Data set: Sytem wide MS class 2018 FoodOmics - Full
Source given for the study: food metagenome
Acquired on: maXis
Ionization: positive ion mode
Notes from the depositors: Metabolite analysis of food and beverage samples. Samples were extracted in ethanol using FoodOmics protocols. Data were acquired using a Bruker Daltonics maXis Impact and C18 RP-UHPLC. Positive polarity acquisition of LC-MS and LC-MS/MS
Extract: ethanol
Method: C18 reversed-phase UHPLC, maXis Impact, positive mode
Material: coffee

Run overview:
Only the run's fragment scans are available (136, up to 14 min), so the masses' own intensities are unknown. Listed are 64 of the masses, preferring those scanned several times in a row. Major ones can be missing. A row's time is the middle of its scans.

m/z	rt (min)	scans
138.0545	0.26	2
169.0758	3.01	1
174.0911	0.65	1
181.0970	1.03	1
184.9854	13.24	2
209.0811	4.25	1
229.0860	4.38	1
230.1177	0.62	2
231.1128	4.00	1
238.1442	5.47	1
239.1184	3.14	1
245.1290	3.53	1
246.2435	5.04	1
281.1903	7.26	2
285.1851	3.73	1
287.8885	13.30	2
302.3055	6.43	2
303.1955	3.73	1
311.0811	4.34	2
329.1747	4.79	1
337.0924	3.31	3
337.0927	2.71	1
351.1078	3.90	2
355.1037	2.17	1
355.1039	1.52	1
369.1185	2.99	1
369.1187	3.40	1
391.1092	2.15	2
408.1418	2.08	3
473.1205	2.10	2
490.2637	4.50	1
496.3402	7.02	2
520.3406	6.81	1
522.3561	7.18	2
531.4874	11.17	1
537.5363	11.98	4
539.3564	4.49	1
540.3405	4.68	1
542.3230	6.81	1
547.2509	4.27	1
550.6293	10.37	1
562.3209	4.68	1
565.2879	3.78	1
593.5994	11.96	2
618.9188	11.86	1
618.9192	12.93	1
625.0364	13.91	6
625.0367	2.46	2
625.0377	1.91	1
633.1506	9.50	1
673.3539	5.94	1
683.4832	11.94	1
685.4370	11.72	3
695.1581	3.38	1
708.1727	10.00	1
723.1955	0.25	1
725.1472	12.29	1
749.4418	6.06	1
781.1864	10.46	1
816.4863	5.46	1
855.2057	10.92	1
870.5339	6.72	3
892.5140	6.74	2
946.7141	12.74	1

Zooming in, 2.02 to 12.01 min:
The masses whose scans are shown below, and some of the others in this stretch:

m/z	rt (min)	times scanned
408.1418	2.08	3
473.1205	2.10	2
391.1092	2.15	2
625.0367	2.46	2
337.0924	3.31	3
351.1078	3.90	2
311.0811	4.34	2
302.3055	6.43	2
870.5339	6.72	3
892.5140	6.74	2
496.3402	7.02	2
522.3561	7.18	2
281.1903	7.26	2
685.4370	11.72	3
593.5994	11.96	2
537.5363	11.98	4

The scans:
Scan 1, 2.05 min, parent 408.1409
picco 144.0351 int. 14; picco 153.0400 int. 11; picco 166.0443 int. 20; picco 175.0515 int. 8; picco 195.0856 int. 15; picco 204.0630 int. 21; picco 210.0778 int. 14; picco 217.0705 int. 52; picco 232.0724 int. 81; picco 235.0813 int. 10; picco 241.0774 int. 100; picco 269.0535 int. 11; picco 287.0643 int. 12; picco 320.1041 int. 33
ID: Formula candidates: C19H26N3O3S2+, score 0.29. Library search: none.

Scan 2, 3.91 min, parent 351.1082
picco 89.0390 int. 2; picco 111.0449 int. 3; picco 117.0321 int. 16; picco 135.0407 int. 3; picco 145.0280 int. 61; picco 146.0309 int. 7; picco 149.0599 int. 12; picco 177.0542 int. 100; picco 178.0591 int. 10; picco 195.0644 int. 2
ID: The ion is C17H19O8+.
Peak formulas, by exact mass: 177.0542 C10H9O3+ (C7H10O5 lost); 149.0599 C9H9O2+; 145.0280 C9H5O2+

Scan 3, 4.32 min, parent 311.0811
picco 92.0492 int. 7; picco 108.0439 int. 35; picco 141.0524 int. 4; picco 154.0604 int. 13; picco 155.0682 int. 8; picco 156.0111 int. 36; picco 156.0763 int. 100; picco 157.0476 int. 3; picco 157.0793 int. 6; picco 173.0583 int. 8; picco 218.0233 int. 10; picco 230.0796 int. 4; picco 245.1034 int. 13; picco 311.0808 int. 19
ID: [M+H]+ of C12H14N4O4S, probably Sulfadimethoxine, COc1cc(NS(=O)(=O)c2ccc(N)cc2)nc(OC)n1. Class: Benzene and substituted derivatives.
Possible structures for C12H14N4O4S [M+H]+ (probability): Sulfadimethoxine, COc1cc(NS(=O)(=O)c2ccc(N)cc2)nc(OC)n1 (79%); sulphamoprine, COc1cc(OC)nc(NS(=O)(=O)c2ccc(N)cc2)n1 (9%); Sulfadoxine, COc1ncnc(NS(=O)(=O)c2ccc(N)cc2)c1OC (5%); none of these (7%)
Peak formulas, by exact mass: 311.0808 precursor; 245.1034 C12H13N4O2+ (H2O2S lost); 218.0233 C6H8N3O4S+ (piece *S(=O)(=O)Nc1cc(OC)nc(OC)n1); 156.0763 C6H10N3O2+ (piece *Nc1cc(OC)nc(OC)n1); 156.0111 C6H6NO2S+ (piece *S(=O)(=O)c1ccc(N)cc1); 154.0604 C6H8N3O2+ (piece *Nc1cc(OC)nc(OC)n1); 108.0439 C6H6NO+; 92.0492 C6H6N+ (piece *c1ccc(N)cc1)

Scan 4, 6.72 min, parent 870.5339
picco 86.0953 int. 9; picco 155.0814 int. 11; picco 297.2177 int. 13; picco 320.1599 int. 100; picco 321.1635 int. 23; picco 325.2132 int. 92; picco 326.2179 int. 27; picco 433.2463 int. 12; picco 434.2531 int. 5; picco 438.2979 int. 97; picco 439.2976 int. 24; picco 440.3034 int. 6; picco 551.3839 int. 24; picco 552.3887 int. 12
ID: Best ion formula, uncertain: C45H72N7O10+.
Peak formulas, by exact mass: 433.2463 C27H33N2O3+; 297.2177 C16H29N2O3+; 155.0814 C7H11N2O2+; 86.0953 C5H12N+

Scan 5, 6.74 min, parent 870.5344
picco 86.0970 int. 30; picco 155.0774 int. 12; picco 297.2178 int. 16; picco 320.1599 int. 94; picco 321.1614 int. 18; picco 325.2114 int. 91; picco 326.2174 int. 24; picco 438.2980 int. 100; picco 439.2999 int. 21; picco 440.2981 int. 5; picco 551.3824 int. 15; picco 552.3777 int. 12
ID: Best ion formula, uncertain: C45H72N7O10+.
Peak formulas, by exact mass: 552.3777 C33H50N3O4+; 551.3824 C34H51N2O4+; 297.2178 C16H29N2O3+; 86.0970 C5H12N+

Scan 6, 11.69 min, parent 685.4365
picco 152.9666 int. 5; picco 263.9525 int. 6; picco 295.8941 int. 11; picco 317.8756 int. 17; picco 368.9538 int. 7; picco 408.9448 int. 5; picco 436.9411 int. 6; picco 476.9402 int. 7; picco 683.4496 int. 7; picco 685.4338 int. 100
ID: The ion is C42H63NaO4P+. Another ion of the same compound would help confirm this.

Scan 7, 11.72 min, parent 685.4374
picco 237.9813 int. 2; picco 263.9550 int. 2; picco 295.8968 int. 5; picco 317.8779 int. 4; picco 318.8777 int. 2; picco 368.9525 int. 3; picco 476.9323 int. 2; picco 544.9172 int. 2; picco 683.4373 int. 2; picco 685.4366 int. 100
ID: The ion is C42H63NaO4P+. Another ion of the same compound would help confirm this.

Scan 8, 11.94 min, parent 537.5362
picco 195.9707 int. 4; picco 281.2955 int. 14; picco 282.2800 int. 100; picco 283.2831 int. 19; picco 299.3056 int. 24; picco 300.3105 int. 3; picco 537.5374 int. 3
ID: Tentatively N-[2-(hexadecanoylamino)ethyl]hexadecanamide, CCCCCCCCCCCCCCCC(=O)NCCNC(=O)CCCCCCCCCCCCCCC or a related isomer (C34H68N2O2, [M+H]+).
Peak formulas, by exact mass: 537.5374 precursor; 299.3056 C18H39N2O+; 282.2800 C18H36NO+; 281.2955 C18H37N2+

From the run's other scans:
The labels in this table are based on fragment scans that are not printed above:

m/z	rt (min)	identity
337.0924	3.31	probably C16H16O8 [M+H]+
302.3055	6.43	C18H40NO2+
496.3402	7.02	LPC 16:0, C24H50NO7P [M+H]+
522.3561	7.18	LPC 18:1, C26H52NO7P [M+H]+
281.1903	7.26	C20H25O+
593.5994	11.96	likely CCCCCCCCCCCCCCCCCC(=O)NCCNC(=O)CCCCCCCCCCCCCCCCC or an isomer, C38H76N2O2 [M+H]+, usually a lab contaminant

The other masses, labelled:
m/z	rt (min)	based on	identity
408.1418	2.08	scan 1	not assigned
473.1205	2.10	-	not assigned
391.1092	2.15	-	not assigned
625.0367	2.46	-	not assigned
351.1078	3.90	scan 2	C17H19O8+
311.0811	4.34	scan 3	likely Sulfadimethoxine, C12H14N4O4S [M+H]+, often an added standard
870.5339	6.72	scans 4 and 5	tentatively C45H72N7O10+
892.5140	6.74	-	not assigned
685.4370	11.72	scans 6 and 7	probably C42H63NaO4P+
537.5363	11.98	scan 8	tentatively N-[2-(hexadecanoylamino)ethyl]hexadecanamide or an isomer, C34H68N2O2 [M+H]+, usually a lab contaminant